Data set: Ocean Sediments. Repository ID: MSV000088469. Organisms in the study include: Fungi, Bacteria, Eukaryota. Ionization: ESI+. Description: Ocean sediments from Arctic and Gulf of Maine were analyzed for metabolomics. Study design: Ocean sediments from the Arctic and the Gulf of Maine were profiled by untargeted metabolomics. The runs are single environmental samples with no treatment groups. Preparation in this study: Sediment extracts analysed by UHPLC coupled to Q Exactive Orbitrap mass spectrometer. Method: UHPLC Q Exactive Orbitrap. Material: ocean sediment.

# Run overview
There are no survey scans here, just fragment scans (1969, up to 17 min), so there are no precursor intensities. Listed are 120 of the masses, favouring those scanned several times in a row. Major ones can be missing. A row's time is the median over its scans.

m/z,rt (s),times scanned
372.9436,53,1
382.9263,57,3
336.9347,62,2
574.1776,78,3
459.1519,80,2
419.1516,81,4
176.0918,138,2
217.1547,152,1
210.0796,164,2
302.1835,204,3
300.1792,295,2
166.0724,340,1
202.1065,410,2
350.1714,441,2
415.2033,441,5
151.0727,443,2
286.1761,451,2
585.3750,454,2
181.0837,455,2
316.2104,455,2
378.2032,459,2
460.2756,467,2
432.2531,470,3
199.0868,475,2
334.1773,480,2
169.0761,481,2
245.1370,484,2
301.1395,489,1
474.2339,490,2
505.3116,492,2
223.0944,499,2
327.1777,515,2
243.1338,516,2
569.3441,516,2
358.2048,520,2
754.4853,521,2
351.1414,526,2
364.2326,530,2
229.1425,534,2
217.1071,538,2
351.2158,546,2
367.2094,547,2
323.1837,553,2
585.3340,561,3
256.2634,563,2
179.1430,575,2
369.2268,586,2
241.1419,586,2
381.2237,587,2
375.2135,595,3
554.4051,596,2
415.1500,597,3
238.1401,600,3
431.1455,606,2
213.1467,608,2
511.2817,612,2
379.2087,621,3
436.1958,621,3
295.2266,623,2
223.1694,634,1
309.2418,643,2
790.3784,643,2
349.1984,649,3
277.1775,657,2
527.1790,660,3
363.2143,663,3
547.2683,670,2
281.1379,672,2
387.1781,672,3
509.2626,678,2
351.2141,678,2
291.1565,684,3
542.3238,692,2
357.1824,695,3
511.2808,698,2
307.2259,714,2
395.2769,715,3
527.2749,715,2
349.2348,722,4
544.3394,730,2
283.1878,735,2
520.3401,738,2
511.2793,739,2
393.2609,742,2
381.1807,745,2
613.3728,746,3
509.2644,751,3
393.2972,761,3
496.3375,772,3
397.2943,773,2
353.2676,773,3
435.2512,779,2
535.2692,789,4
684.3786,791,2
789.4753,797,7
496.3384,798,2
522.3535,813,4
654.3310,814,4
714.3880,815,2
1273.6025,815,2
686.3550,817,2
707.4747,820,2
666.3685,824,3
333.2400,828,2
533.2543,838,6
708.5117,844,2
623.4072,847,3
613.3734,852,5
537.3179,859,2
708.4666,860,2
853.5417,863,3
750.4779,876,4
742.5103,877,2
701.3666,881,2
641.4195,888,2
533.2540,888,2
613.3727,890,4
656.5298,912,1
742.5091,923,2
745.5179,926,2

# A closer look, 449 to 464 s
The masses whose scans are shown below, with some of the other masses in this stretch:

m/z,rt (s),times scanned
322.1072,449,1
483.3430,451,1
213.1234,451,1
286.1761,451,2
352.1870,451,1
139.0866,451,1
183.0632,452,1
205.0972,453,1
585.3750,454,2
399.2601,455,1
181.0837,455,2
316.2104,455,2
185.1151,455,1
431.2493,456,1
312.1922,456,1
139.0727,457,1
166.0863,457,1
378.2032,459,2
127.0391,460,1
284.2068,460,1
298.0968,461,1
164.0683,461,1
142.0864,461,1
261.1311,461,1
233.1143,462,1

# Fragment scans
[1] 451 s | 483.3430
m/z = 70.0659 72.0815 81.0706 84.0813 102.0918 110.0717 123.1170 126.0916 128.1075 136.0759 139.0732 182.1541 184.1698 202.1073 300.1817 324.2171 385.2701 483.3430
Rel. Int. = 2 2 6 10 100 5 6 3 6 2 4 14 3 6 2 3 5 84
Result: Best ion formula, uncertain: C26H47N2O6+. The call may need more than this one scan.
Peaks:
m/z 81.0706 C6H9+
m/z 84.0813 C5H10N+
m/z 102.0918 C5H12NO+
m/z 123.1170 C9H15+
m/z 128.1075 C7H14NO+
m/z 182.1541 C11H20NO+
m/z 202.1073 C9H16NO4+
m/z 385.2701 C20H37N2O5+ (loss of C6H10O)
m/z 483.3430 C26H47N2O6+ (precursor)
Ranked candidates for C26H43NO6 [M+NH4]+:
0.10 glycocholic acid, CC(CCC(=O)NCC(=O)O)C1CCC2C3C(O)CC4CC(O)CCC4(C)C3CC(O)C12C
0.10 CC(CCC(=O)O)C1CCC2C3C(O)CC4CC(NCC(=O)O)CCC4(C)C3CC(O)C12C
0.80 something else

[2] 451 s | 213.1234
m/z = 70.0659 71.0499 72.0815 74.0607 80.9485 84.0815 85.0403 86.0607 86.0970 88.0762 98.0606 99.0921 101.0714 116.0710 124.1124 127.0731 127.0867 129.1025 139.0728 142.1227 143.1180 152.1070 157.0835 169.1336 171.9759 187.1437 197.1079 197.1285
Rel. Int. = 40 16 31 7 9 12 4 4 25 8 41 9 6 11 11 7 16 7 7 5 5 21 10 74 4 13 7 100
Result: Best ion formula, uncertain: C10H17N2O3+.
Peaks:
m/z 70.0659 C4H8N+
m/z 71.0499 C4H7O+
m/z 72.0815 C4H10N+
m/z 74.0607 C3H8NO+
m/z 84.0815 C5H10N+
m/z 85.0403 C3H5N2O+
m/z 86.0970 C5H12N+
m/z 88.0762 C4H10NO+
m/z 98.0606 C5H8NO+
m/z 99.0921 C5H11N2+
m/z 101.0714 C4H9N2O+
m/z 116.0710 C5H10NO2+ (loss of C5H7NO)
m/z 124.1124 C8H14N+ (loss of C2H3NO3)
m/z 127.0867 C6H11N2O+ (loss of C4H6O2)
m/z 129.1025 C6H13N2O+ (loss of C4H4O2)
m/z 142.1227 C8H16NO+ (loss of C2HNO2)
m/z 143.1180 C7H15N2O+ (loss of C3H2O2)
m/z 152.1070 C9H14NO+ (loss of CH3NO2)
m/z 169.1336 C9H17N2O+ (loss of CO2)

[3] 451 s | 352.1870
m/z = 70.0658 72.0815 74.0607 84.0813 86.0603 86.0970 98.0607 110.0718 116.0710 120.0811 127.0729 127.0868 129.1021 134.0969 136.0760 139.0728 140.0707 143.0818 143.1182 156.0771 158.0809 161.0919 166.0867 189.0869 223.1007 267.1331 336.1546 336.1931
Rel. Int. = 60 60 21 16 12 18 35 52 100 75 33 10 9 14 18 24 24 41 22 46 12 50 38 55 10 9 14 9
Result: Ion C17H26N3O5+, likely [M+H]+ of C17H25N3O5; structure open.
Peaks:
m/z 70.0658 C4H8N+
m/z 72.0815 C4H10N+
m/z 74.0607 C3H8NO+
m/z 84.0813 C5H10N+
m/z 86.0603 C4H8NO+
m/z 86.0970 C5H12N+
m/z 98.0607 C5H8NO+
m/z 110.0718 C5H8N3+
m/z 116.0710 C5H10NO2+
m/z 120.0811 C8H10N+
m/z 127.0868 C6H11N2O+
m/z 129.1021 C6H13N2O+
m/z 134.0969 C9H12N+
m/z 136.0760 C8H10NO+
m/z 140.0707 C7H10NO2+
m/z 143.0818 C6H11N2O2+
m/z 143.1182 C7H15N2O+
m/z 156.0771 C6H10N3O2+
m/z 161.0919 C6H13N2O3+
m/z 166.0867 C9H12NO2+
m/z 189.0869 C7H13N2O4+

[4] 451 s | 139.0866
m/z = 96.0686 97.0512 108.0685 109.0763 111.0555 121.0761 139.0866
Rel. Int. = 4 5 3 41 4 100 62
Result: Ion C7H11N2O+, likely [M+H]+ of C7H10N2O; structure open.
Peaks:
m/z 109.0763 C6H9N2+ (loss of CH2O)
m/z 121.0761 C7H9N2+ (loss of H2O)
m/z 139.0866 C7H11N2O+ (precursor)
Ranked candidates for C7H10N2O [M+H]+:
0.30 2-(3-methylpyrazin-2-yl)ethanol, Cc1nccnc1CCO
0.21 2-(6-methylpyrazin-2-yl)ethanol, Cc1cncc(CCO)n1
0.05 2-(5-methylpyrazin-2-yl)ethanol, Cc1cnc(CCO)cn1
0.03 3-(2-methyl-1H-imidazol-5-yl)prop-2-en-1-ol, Cc1ncc(C=CCO)[nH]1
0.41 something else

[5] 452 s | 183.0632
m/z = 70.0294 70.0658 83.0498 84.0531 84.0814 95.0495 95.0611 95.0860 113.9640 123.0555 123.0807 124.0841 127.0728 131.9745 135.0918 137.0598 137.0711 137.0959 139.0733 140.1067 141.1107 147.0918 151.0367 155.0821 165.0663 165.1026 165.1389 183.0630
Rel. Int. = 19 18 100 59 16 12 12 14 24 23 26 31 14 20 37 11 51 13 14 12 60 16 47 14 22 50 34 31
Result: Mass differences fit CH4O to 151.0367, CO2 to 139.0733. By mass alone: 137.0711 C7H9N2O+, 123.0555 C6H7N2O+, 83.0498 C5H7O+. No confident formula. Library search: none.

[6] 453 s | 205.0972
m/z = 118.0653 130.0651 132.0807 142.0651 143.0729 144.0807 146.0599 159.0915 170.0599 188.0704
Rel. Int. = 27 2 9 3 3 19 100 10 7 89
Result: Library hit: Tryptophan; C11H12N2O2; [M+H]+; NC(Cc1c[nH]c2ccccc12)C(=O)O. The spectrum does not separate it from O=C(O)CNCc1c[nH]c2ccccc12. Class: Organoheterocyclic compounds > Indoles and derivatives.
Peaks:
m/z 118.0653 C8H8N+ (loss of C3H5NO2)
m/z 130.0651 C9H8N+ (loss of C2H5NO2)
m/z 132.0807 C9H10N+ (loss of C2H3NO2)
m/z 142.0651 C10H8N+ (loss of CH5NO2)
m/z 144.0807 C10H10N+ (loss of CH3NO2)
m/z 146.0599 C9H8NO+ (loss of C2H5NO)
m/z 159.0915 C10H11N2+ (loss of CH2O2)
m/z 170.0599 C11H8NO+ (loss of H2O + NH3)
m/z 188.0704 C11H10NO2+ (loss of NH3)

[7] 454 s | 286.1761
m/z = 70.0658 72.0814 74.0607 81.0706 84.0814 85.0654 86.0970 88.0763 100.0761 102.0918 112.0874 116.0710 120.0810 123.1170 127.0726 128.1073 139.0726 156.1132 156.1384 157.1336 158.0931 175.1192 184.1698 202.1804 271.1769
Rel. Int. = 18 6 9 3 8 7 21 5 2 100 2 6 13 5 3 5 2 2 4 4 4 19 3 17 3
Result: Ion C13H24N3O4+, likely [M+H]+ of C13H23N3O4; structure open. A better scan would help confirm this.
Peaks:
m/z 70.0658 C4H8N+
m/z 72.0814 C4H10N+
m/z 74.0607 C3H8NO+
m/z 84.0814 C5H10N+
m/z 85.0654 C5H9O+
m/z 86.0970 C5H12N+
m/z 88.0763 C4H10NO+
m/z 102.0918 C5H12NO+
m/z 116.0710 C5H10NO2+
m/z 120.0810 C8H10N+
m/z 123.1170 C9H15+
m/z 128.1073 C7H14NO+
m/z 202.1804 C11H24NO2+ (loss of C2N2O2)

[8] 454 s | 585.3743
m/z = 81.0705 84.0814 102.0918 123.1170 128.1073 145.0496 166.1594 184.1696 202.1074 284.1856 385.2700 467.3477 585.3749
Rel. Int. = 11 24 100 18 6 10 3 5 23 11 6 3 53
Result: Best ion formula, uncertain: C30H53N2O9+.
Peaks:
m/z 81.0705 C6H9+
m/z 84.0814 C5H10N+
m/z 102.0918 C5H12NO+
m/z 123.1170 C9H15+
m/z 128.1073 C7H14NO+
m/z 145.0496 C6H9O4+
m/z 184.1696 C11H22NO+
m/z 202.1074 C9H16NO4+
m/z 284.1856 C15H26NO4+
m/z 385.2700 C20H37N2O5+
m/z 585.3749 C30H53N2O9+ (precursor)
Ranked candidates for C30H52N2O9 [M+H]+:
0.10 CC1(C)CC(OC(=O)CCC(=O)OC2CC(C)(C)N(CCOC(=O)CCC(=O)O)C(C)(C)C2)CC(C)(C)N1CCO (in silico)
0.90 something else

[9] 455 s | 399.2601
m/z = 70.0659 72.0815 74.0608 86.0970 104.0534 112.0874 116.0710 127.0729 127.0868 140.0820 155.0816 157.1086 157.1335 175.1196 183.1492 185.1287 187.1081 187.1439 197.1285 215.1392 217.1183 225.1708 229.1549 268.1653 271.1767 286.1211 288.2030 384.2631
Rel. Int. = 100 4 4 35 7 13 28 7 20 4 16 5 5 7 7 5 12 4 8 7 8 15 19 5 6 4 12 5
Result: Ion C19H35N4O5+, likely [M+H]+ of C19H34N4O5; structure open.
Peaks:
m/z 70.0659 C4H8N+
m/z 72.0815 C4H10N+
m/z 74.0608 C3H8NO+
m/z 86.0970 C5H12N+
m/z 112.0874 C5H10N3+
m/z 116.0710 C5H10NO2+
m/z 127.0868 C6H11N2O+
m/z 140.0820 C6H10N3O+
m/z 155.0816 C7H11N2O2+
m/z 157.1086 C6H13N4O+
m/z 157.1335 C8H17N2O+
m/z 175.1196 C6H15N4O2+
m/z 183.1492 C10H19N2O+
m/z 185.1287 C9H17N2O2+
m/z 187.1081 C8H15N2O3+
m/z 187.1439 C9H19N2O2+
m/z 197.1285 C10H17N2O2+
m/z 215.1392 C10H19N2O3+
m/z 217.1183 C9H17N2O4+
m/z 225.1708 C11H21N4O+
m/z 229.1549 C11H21N2O3+
m/z 268.1653 C13H22N3O3+
m/z 271.1767 C12H23N4O3+

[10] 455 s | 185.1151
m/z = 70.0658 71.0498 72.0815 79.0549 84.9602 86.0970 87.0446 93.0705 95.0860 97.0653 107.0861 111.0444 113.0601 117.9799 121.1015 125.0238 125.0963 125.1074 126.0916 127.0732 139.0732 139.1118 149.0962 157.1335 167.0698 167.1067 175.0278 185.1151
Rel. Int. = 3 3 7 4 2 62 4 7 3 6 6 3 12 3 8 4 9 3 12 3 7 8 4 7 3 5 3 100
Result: Mass differences fit C2H6O to 139.0732. By mass alone: 126.0916 C7H12NO+, 113.0601 C6H9O2+. No confident formula. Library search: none.

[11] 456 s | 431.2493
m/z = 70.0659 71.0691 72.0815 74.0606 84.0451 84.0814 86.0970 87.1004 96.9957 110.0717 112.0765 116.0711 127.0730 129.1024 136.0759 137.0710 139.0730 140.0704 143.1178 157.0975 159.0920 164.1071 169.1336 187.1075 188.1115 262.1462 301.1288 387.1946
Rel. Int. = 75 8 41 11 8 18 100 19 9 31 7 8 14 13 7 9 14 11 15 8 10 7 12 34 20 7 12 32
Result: Ion C19H35N4O7+, likely [M+H]+ of C19H34N4O7; structure open. A better scan would help confirm this.
Peaks:
m/z 70.0659 C4H8N+
m/z 72.0815 C4H10N+
m/z 74.0606 C3H8NO+
m/z 84.0451 C4H6NO+
m/z 84.0814 C5H10N+
m/z 86.0970 C5H12N+
m/z 110.0717 C5H8N3+
m/z 116.0711 C5H10NO2+
m/z 129.1024 C6H13N2O+
m/z 136.0759 C8H10NO+
m/z 137.0710 C7H9N2O+
m/z 140.0704 C7H10NO2+
m/z 143.1178 C7H15N2O+
m/z 157.0975 C7H13N2O2+
m/z 159.0920 C10H11N2+
m/z 164.1071 C10H14NO+
m/z 169.1336 C9H17N2O+
m/z 187.1075 C8H15N2O3+
m/z 301.1288 C14H21O7+

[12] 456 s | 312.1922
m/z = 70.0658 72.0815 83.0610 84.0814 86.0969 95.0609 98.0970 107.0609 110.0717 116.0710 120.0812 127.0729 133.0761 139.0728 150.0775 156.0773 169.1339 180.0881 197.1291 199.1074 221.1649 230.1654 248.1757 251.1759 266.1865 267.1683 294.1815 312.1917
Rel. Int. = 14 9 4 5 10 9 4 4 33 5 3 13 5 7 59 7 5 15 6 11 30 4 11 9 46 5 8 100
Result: Best ion formula, uncertain: C15H26N3O4+. The call may need more than this one scan.
Peaks:
m/z 70.0658 C4H8N+
m/z 72.0815 C4H10N+
m/z 83.0610 C4H7N2+
m/z 84.0814 C5H10N+
m/z 86.0969 C5H12N+
m/z 95.0609 C5H7N2+
m/z 98.0970 C6H12N+
m/z 107.0609 C6H7N2+
m/z 110.0717 C5H8N3+
m/z 116.0710 C5H10NO2+
m/z 120.0812 C8H10N+
m/z 133.0761 C8H9N2+
m/z 156.0773 C6H10N3O2+
m/z 169.1339 C9H17N2O+
m/z 197.1291 C10H17N2O2+
m/z 199.1074 C9H15N2O3+
m/z 221.1649 C13H21N2O+ (loss of C2H5NO3)
m/z 230.1654 C14H20N3+
m/z 248.1757 C14H22N3O+ (loss of CH2O2 + H2O)
m/z 251.1759 C14H23N2O2+ (loss of CH3NO2)
m/z 266.1865 C14H24N3O2+ (loss of CH2O2)
m/z 294.1815 C15H24N3O3+ (loss of H2O)
m/z 312.1917 C15H26N3O4+ (precursor)

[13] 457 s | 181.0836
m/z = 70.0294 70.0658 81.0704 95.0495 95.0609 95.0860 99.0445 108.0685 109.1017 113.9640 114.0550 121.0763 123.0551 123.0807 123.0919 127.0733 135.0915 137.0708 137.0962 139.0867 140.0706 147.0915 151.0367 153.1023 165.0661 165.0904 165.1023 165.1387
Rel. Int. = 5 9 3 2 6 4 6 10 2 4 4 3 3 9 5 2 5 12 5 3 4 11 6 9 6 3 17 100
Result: By mass alone: 137.0708 C7H9N2O+, 123.0919 C7H11N2+, 99.0445 C5H7O2+. No confident formula. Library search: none.

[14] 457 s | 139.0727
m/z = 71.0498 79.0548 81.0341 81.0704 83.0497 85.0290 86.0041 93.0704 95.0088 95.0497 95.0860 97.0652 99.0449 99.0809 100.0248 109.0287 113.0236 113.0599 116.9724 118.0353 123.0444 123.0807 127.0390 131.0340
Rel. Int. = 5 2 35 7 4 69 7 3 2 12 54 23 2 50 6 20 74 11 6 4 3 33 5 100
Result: Best ion formula, uncertain: C4H7N6+. A better scan would help confirm this. Some main peaks are unassigned, so the spectrum may be mixed.

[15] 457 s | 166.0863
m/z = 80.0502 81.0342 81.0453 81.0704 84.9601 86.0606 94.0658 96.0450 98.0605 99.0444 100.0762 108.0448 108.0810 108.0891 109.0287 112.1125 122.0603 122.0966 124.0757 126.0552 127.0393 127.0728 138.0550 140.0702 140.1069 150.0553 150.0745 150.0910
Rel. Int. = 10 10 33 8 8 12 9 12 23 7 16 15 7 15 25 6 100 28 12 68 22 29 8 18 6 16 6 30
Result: Composition C9H12NO2+; not identified further.
Peaks:
m/z 80.0502 C5H6N+ (loss of C4H6O2)
m/z 81.0342 C5H5O+ (loss of C4H7NO)
m/z 81.0704 C6H9+ (loss of C3H3NO2)
m/z 86.0606 C4H8NO+ (loss of C5H4O)
m/z 94.0658 C6H8N+ (loss of C3H4O2)
m/z 96.0450 C5H6NO+ (loss of C4H6O)
m/z 98.0605 C5H8NO+ (loss of C4H4O)
m/z 99.0444 C5H7O2+ (loss of C4H5N)
m/z 100.0762 C5H10NO+ (loss of C4H2O)
m/z 108.0448 C6H6NO+ (loss of C3H6O)
m/z 108.0810 C7H10N+ (loss of C2H2O2)
m/z 109.0287 C6H5O2+ (loss of C3H7N)
m/z 122.0603 C7H8NO+ (loss of C2H4O)
m/z 122.0966 C8H12N+ (loss of CO2)
m/z 124.0757 C7H10NO+ (loss of C2H2O)
m/z 126.0552 C6H8NO2+ (loss of C3H4)
m/z 138.0550 C7H8NO2+ (loss of C2H4)
m/z 140.0702 C7H10NO2+ (loss of C2H2)
m/z 150.0553 C8H8NO2+ (loss of CH4)

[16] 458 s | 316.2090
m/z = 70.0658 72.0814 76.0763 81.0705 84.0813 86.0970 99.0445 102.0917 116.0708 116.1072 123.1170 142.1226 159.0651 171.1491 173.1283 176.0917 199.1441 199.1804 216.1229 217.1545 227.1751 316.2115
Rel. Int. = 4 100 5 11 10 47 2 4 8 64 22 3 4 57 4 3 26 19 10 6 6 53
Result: By mass alone: 171.1491 C9H19N2O+, 123.1170 C9H15+, 116.1072 C6H14NO+, 116.0708 C5H10NO2+, 86.0970 C5H12N+, 84.0813 C5H10N+, 81.0705 C6H9+, 76.0763 C3H10NO+, 72.0814 C4H10N+. No confident formula. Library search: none.

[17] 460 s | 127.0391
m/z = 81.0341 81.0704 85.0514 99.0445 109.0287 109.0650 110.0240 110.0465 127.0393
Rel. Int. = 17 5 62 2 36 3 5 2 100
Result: Composition C6H7O3+; not identified further.

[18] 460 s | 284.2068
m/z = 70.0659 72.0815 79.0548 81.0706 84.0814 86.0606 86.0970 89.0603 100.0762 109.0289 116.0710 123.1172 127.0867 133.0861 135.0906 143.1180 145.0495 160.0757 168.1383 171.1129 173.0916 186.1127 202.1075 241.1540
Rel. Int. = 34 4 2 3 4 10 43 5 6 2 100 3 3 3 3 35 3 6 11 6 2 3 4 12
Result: Composition C12H30NO6+; not identified further. Class: Organooxygen compounds. A better scan would help confirm this.
Peaks:
m/z 89.0603 C4H9O2+
m/z 168.1383 C10H18NO+

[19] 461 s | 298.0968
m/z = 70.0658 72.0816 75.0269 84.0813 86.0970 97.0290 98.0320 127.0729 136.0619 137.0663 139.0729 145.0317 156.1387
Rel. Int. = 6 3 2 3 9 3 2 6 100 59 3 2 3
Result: [M+H]+ of C11H15N5O3S, probably 5'-methylthioadenosine, CSCC1OC(n2cnc3c(N)ncnc32)C(O)C1O. Class: 5'-deoxyribonucleosides.
Peaks:
m/z 70.0658 C4H8N+
m/z 86.0970 C5H12N+
m/z 136.0619 C5H6N5+ protonated adenine
Ranked candidates for C11H15N5O3S [M+H]+:
0.77 5'-methylthioadenosine, CSCC1OC(n2cnc3c(N)ncnc32)C(O)C1O
0.03 CSCC1OCC(O)(n2cnc3c(N)ncnc32)C1O
0.20 something else

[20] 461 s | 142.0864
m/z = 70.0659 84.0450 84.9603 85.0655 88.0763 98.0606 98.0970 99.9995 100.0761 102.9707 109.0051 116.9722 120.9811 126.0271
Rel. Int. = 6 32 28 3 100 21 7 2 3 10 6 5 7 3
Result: Composition C7H12NO2+; not identified further.
Peaks:
m/z 70.0659 C4H8N+ (loss of C3H4O2)
m/z 84.0450 C4H6NO+ (loss of C3H6O)
m/z 88.0763 C4H10NO+ (loss of C3H2O)
m/z 98.0606 C5H8NO+ (loss of C2H4O)
m/z 98.0970 C6H12N+ (loss of CO2)

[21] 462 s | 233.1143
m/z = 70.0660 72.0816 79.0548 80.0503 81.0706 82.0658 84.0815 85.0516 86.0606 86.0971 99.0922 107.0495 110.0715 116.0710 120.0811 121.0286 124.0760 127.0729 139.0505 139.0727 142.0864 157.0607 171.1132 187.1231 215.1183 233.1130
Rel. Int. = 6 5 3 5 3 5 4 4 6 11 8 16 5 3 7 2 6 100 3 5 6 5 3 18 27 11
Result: By mass alone: 142.0864 C7H12NO2+, 124.0760 C7H10NO+, 110.0715 C5H8N3+, 107.0495 C7H7O+, 99.0922 C5H11N2+, 86.0971 C5H12N+, 86.0606 C4H8NO+, 82.0658 C5H8N+. Formula candidates: C10H13N6O+ 0.24. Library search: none.

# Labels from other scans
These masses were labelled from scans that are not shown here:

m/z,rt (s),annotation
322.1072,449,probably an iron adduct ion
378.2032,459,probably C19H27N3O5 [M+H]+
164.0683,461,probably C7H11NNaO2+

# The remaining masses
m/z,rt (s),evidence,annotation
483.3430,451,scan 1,tentatively C26H47N2O6+
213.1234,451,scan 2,tentatively C10H17N2O3+
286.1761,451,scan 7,probably C13H23N3O4 [M+H]+
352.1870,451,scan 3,probably C17H25N3O5 [M+H]+
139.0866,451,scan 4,probably C7H10N2O [M+H]+
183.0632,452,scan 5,unknown
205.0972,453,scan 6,"putatively Tryptophan or an isomer, C11H12N2O2 [M+H]+"
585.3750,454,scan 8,tentatively C30H53N2O9+
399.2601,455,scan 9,probably C19H34N4O5 [M+H]+
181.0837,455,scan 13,unknown
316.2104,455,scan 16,unknown
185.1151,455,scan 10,unknown
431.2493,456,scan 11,probably C19H34N4O7 [M+H]+
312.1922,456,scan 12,tentatively C15H26N3O4+
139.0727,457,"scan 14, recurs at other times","tentatively C4H7N6+ (the spectrum may be mixed) (perhaps background, or a peak's tail)"
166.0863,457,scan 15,C9H12NO2+
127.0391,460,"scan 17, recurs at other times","probably C6H7O3+ (perhaps background, or a peak's tail)"
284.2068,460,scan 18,probably C12H30NO6+
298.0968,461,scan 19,"likely 5'-methylthioadenosine, C11H15N5O3S [M+H]+"
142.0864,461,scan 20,C7H12NO2+
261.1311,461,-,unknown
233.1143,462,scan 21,unknown